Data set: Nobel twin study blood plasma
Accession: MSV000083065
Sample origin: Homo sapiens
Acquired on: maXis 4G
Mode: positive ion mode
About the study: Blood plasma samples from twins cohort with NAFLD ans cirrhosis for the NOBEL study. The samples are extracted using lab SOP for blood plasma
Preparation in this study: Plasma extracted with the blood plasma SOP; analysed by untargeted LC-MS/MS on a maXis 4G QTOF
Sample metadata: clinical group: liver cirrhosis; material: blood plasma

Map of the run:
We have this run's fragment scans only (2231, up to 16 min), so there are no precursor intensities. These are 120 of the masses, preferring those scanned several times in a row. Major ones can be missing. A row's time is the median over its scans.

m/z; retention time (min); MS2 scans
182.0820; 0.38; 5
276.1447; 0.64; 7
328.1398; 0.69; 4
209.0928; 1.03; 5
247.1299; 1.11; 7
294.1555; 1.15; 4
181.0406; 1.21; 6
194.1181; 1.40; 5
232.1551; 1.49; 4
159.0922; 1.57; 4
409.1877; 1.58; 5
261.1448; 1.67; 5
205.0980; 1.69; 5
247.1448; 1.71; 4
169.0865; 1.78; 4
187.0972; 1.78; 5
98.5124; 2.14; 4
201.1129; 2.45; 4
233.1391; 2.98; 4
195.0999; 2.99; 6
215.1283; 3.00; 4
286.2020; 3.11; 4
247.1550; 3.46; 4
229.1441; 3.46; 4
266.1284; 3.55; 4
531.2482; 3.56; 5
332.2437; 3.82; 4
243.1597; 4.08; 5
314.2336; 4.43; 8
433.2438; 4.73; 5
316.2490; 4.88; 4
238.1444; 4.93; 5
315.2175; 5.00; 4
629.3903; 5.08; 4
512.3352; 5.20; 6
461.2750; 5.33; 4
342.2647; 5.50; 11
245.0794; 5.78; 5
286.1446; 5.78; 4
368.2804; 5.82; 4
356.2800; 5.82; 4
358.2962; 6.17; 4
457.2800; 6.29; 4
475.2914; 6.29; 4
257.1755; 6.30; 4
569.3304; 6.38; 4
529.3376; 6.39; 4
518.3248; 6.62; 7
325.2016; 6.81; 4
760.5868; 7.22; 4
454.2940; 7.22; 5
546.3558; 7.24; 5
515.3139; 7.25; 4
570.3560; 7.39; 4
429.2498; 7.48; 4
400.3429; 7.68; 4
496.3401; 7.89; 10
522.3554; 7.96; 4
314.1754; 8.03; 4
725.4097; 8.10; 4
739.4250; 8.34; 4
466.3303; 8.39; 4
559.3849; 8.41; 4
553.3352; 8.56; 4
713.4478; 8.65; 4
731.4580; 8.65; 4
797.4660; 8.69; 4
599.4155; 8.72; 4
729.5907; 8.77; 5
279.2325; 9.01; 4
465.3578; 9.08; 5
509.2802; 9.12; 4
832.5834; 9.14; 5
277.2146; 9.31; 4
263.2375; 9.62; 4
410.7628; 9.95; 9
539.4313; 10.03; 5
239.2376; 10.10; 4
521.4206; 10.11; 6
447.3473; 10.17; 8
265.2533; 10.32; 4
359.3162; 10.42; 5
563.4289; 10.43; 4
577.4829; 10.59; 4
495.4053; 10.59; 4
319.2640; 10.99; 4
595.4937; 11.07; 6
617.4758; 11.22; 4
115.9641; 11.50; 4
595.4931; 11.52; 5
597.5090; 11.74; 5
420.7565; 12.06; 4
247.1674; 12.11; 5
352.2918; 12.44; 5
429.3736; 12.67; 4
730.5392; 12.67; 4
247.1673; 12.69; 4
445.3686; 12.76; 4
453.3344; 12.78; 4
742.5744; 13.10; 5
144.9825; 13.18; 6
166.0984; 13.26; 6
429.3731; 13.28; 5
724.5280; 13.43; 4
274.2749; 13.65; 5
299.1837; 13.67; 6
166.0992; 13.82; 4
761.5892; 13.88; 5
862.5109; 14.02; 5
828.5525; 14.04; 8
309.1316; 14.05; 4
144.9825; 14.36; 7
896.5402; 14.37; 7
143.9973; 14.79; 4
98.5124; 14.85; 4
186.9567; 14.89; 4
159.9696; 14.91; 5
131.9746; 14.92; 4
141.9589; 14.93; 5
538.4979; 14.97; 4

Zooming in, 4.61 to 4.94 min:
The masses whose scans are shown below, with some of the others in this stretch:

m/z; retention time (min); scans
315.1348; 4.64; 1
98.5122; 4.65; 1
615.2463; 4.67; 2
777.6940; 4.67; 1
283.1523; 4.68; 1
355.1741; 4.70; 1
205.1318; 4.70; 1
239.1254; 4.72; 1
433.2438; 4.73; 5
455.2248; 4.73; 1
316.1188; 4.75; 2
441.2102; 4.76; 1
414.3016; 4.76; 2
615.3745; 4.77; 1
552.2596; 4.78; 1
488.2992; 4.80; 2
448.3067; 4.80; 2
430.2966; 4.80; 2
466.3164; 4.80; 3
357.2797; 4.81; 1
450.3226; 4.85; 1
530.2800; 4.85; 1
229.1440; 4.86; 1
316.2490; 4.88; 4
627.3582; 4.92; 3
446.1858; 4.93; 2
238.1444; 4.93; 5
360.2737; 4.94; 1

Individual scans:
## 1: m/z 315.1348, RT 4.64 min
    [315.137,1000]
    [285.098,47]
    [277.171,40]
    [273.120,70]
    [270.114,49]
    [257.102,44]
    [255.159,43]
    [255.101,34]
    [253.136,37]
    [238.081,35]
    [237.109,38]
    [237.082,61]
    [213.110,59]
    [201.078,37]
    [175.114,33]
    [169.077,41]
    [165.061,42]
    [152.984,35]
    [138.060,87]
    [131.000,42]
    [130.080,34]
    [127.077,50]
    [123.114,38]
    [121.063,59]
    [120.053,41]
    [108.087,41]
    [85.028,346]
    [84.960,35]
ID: Tentative composition C17H19N2O4+.

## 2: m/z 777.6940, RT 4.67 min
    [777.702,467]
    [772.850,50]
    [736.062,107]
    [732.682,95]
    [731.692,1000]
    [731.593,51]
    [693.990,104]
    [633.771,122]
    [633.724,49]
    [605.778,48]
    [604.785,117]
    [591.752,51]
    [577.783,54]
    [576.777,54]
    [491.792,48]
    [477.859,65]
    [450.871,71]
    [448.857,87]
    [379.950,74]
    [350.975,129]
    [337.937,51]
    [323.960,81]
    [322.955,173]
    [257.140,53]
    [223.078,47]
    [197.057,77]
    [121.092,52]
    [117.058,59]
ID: Tentative composition C49H93O6+. This scan alone may not settle the call.
Peak formulas, by exact mass:
- 257.140 C13H21O5+
- 731.692 C48H91O4+ (CH2O2 lost)
- 777.702 precursor

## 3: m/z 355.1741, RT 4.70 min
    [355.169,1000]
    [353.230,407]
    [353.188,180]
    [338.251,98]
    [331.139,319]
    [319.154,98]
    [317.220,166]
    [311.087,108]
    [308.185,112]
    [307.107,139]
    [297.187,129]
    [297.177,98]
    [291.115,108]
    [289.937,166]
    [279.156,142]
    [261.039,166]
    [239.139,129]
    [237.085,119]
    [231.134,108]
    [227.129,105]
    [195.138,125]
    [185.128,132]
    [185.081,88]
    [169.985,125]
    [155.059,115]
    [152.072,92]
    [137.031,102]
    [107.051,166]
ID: Precursor loses 2 H2O to 319.154. Small ions: 152.072 C8H10NO2+.

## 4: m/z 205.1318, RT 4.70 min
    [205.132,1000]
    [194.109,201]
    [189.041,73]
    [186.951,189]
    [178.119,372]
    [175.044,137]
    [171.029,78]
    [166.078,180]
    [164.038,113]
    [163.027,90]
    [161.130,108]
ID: Composition C10H18N2NaO+; not identified further. This scan alone may not settle the call.

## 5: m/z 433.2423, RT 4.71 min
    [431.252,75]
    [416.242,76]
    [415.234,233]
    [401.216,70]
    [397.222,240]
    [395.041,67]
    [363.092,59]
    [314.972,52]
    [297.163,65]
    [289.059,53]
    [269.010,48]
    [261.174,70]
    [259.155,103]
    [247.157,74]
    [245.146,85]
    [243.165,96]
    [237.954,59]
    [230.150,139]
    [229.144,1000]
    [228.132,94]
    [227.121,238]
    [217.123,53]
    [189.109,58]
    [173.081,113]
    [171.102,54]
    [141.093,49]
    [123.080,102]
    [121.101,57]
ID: Precursor loses H2O to 415.234, 2 H2O to 397.222. Small ions: 121.101 C9H13+.

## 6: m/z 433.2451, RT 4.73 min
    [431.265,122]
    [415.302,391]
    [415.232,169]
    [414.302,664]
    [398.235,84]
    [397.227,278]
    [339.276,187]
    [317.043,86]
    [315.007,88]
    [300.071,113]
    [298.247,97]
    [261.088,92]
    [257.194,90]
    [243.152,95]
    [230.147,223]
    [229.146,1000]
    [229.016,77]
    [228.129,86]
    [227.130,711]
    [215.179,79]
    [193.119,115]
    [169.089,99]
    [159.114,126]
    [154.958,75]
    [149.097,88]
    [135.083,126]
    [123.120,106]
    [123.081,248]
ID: Tentative composition C22H33N4O5+.
Peak formulas, by exact mass:
- 123.081 C8H11O+
- 149.097 C10H13O+
- 159.114 C7H15N2O2+
- 193.119 C7H17N2O4+
- 227.130 C13H15N4+
- 229.146 C13H17N4+
- 261.088 C13H13N2O4+
- 397.227 C22H29N4O3+ (2 H2O lost)

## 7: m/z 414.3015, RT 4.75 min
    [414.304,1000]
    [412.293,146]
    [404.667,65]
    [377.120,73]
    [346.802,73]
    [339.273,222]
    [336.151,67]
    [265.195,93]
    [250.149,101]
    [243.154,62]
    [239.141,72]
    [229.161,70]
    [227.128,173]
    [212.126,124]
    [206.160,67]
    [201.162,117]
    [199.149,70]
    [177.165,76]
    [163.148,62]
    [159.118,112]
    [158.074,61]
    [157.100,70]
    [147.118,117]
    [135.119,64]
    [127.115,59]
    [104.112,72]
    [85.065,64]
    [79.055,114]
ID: Tentative composition C26H40NO3+.

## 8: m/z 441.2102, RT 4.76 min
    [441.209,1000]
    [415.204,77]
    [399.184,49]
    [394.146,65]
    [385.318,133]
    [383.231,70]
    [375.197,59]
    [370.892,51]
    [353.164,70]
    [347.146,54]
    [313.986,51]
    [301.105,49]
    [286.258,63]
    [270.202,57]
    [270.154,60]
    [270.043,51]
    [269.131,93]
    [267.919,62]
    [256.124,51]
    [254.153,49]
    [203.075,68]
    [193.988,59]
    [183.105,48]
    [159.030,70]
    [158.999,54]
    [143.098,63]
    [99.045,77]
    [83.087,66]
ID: Small ions: 99.045 C5H7O2+, 83.087 C6H11+.

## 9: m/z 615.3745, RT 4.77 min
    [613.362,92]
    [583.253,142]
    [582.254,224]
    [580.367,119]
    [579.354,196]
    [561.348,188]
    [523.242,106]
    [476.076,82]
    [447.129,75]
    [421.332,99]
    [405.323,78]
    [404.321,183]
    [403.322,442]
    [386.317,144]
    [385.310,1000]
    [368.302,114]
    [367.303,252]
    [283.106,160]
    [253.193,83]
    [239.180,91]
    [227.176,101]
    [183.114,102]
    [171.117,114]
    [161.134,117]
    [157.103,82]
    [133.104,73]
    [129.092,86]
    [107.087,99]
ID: Tentative composition C32H55O11+.
Peak formulas, by exact mass:
- 129.092 C7H13O2+
- 171.117 C13H15+
- 239.180 C18H23+
- 385.310 C26H41O2+
- 386.317 C26H42O2+•
- 403.322 C26H43O3+
- 421.332 C26H45O4+
- 579.354 C32H51O9+ (2 H2O lost)

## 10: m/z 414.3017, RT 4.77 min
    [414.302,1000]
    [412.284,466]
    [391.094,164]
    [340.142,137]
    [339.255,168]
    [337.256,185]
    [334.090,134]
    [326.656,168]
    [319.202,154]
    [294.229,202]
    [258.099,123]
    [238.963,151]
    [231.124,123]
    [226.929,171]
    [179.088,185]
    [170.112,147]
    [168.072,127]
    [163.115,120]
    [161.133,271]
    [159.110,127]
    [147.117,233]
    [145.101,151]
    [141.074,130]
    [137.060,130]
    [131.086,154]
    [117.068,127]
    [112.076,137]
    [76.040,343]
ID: Tentative composition C26H40NO3+.

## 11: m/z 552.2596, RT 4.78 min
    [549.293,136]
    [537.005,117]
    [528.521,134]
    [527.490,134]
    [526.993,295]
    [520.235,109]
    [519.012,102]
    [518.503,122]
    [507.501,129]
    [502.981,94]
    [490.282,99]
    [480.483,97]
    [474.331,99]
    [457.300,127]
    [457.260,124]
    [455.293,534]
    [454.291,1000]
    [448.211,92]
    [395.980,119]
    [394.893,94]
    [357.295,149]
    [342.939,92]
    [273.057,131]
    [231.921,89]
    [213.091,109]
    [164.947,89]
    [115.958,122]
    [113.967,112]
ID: Tentative composition C26H43NNaO8S+. This scan alone may not settle the call. Much of the strong signal is not assigned to this ion.

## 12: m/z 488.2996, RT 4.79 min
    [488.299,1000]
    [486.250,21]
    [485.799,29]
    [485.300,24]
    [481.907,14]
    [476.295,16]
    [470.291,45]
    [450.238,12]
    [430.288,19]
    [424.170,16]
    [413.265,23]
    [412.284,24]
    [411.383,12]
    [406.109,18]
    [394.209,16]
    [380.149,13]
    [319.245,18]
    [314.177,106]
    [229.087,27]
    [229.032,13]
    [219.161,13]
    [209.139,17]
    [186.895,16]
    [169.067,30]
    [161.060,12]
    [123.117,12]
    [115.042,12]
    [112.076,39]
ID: Tentative composition C26H43NNaO6+.

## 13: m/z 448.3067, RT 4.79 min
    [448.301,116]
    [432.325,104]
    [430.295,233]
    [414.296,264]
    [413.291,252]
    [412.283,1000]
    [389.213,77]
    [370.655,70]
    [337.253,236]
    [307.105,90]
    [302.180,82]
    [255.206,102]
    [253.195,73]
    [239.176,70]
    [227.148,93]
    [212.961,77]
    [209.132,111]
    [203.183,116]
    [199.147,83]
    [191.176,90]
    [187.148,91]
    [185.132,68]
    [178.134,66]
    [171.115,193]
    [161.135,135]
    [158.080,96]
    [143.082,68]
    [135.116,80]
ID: Composition C26H42NO5+; not identified further.

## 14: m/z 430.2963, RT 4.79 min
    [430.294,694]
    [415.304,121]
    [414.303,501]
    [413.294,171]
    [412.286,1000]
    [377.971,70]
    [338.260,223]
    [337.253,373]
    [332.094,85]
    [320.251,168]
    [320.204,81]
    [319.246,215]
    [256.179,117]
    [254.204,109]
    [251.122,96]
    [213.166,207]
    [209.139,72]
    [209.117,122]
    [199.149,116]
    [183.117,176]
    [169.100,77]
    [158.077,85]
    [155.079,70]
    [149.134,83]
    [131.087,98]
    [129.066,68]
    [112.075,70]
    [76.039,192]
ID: Composition C26H40NO4+; not identified further.
Peak formulas, by exact mass:
- 76.039 C2H6NO2+
- 131.087 C10H11+
- 149.134 C11H17+
- 183.117 C14H15+
- 199.149 C15H19+
- 209.117 C12H17O3+
- 254.204 C19H26+•
- 320.251 C24H32+•
- 337.253 C24H33O+ (C2H7NO3 lost)
- 338.260 C24H34O+•
- 412.286 C26H38NO3+ (H2O lost)
- 413.294 C26H39NO3+•
- 430.294 precursor

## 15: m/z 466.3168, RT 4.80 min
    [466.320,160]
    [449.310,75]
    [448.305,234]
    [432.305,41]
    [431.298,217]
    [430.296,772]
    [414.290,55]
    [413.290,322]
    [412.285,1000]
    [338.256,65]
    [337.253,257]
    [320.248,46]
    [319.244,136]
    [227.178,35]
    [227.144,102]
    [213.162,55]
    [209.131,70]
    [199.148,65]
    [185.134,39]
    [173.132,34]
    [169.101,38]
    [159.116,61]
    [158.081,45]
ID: [M+H]+ of glycocholic acid (C26H43NO6); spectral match. CC(CCC(=O)NCC(=O)O)C1CCC2C3C(O)CC4CC(O)CCC4(C)C3CC(O)C12C.
Peak formulas, by exact mass:
- 158.081 C7H12NO3+ (*C(C)CCC(=O)NCC(=O)O)
- 169.101 C13H13+
- 199.148 C15H19+
- 227.144 C16H19O+
- 319.244 C24H31+
- 337.253 C24H33O+
- 412.285 C26H38NO3+ (3 H2O lost)
- 430.296 C26H40NO4+ (2 H2O lost)
- 448.305 C26H42NO5+ (H2O lost)
- 466.320 precursor

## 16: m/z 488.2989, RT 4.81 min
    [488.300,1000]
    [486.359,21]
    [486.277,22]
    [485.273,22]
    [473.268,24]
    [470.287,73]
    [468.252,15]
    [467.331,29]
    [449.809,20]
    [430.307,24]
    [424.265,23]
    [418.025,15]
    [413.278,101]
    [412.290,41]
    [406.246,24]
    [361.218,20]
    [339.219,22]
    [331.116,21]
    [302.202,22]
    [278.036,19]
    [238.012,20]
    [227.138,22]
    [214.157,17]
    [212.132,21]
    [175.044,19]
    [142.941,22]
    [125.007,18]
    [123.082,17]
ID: Elutes with scan 15, and the two masses fit one molecule, C26H43NO6, as [M+H]+ there and [M+Na]+ here. So this ion is probably C26H43NNaO6+.

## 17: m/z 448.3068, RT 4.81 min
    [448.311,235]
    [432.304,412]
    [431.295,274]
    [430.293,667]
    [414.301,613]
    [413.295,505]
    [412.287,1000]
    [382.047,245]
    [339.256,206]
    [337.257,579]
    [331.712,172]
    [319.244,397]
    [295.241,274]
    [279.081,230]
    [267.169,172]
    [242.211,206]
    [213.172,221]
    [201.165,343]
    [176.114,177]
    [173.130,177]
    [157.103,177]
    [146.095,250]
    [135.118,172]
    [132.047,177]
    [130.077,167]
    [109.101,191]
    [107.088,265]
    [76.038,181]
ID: Elutes with scan 15, and the two masses fit one molecule, C26H43NO6, as [M+H]+ there and [M+H-H2O]+ here. That would make the ion C26H42NO5+.

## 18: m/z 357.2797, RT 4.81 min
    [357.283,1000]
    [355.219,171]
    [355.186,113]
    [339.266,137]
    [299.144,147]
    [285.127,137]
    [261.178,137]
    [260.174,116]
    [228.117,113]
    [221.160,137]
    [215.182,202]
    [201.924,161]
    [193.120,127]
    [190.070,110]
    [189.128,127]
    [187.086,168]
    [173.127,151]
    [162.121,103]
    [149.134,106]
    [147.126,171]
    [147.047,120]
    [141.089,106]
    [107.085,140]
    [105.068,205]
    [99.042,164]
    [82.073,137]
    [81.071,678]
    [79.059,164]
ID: Small ions: 149.134 C11H17+, 107.085 C8H11+, 81.071 C6H9+.

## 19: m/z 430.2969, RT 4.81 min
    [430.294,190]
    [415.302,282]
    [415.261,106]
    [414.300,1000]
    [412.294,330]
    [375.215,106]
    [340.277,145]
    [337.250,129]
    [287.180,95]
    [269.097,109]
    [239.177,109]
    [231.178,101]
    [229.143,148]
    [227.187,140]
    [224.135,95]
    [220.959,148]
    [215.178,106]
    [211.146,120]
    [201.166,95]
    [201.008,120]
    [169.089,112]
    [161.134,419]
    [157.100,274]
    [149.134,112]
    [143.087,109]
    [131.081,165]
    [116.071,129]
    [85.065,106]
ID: Comes out with scan 15, and together they fit one molecule, C26H43NO6, as [M+H]+ there and [M+H-2H2O]+ here. So this ion is probably C26H40NO4+.

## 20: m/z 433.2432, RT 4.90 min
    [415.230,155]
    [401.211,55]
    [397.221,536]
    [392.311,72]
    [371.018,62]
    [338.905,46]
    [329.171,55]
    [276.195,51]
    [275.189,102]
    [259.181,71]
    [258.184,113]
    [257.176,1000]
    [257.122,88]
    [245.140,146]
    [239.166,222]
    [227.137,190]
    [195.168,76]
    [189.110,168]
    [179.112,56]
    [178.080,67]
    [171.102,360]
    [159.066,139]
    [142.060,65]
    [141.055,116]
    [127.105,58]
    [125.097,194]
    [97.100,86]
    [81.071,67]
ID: Tentative composition C21H37O9+.
Peak formulas, by exact mass:
- 125.097 C8H13O+
- 141.055 C7H9O3+
- 159.066 C7H11O4+
- 171.102 C9H15O3+
- 239.166 C14H23O3+
- 245.140 C12H21O5+
- 257.176 C14H25O4+

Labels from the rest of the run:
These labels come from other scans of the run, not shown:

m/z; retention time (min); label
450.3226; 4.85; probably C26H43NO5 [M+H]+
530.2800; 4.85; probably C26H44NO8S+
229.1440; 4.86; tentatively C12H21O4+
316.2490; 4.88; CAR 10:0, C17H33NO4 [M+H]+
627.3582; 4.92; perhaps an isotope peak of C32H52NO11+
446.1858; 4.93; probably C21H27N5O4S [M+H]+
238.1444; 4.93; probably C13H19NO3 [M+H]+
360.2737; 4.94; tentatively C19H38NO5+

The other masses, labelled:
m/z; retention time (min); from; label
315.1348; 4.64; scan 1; tentatively C17H19N2O4+
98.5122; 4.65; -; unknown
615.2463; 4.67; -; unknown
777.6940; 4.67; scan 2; tentatively C49H93O6+
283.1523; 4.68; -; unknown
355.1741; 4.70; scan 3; unknown
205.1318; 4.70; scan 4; probably C10H18N2NaO+
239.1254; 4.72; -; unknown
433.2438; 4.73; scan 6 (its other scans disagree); tentatively C22H33N4O5+
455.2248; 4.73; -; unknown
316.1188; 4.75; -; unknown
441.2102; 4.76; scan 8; unknown
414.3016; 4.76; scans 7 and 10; tentatively C26H40NO3+
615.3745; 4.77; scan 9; tentatively C32H55O11+
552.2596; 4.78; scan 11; tentatively C26H43NNaO8S+ (the spectrum may be mixed)
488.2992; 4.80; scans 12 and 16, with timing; probably [M+Na]+ of the molecule that gives 466.3164 (putatively glycocholic acid)
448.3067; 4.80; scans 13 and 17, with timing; probably [M+H-H2O]+ of the molecule that gives 466.3164 (putatively glycocholic acid)
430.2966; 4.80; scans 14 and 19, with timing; probably [M+H-2H2O]+ of the molecule that gives 466.3164 (putatively glycocholic acid)
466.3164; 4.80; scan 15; putatively glycocholic acid, C26H43NO6 [M+H]+
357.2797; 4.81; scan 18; unknown

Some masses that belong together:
- At 4.80 min, 4 masses probably come from one molecule, putatively glycocholic acid (C26H43NO6): 466.3164 [M+H]+, 488.2992 [M+Na]+, 448.3067 [M+H-H2O]+ and 430.2966 [M+H-2H2O]+.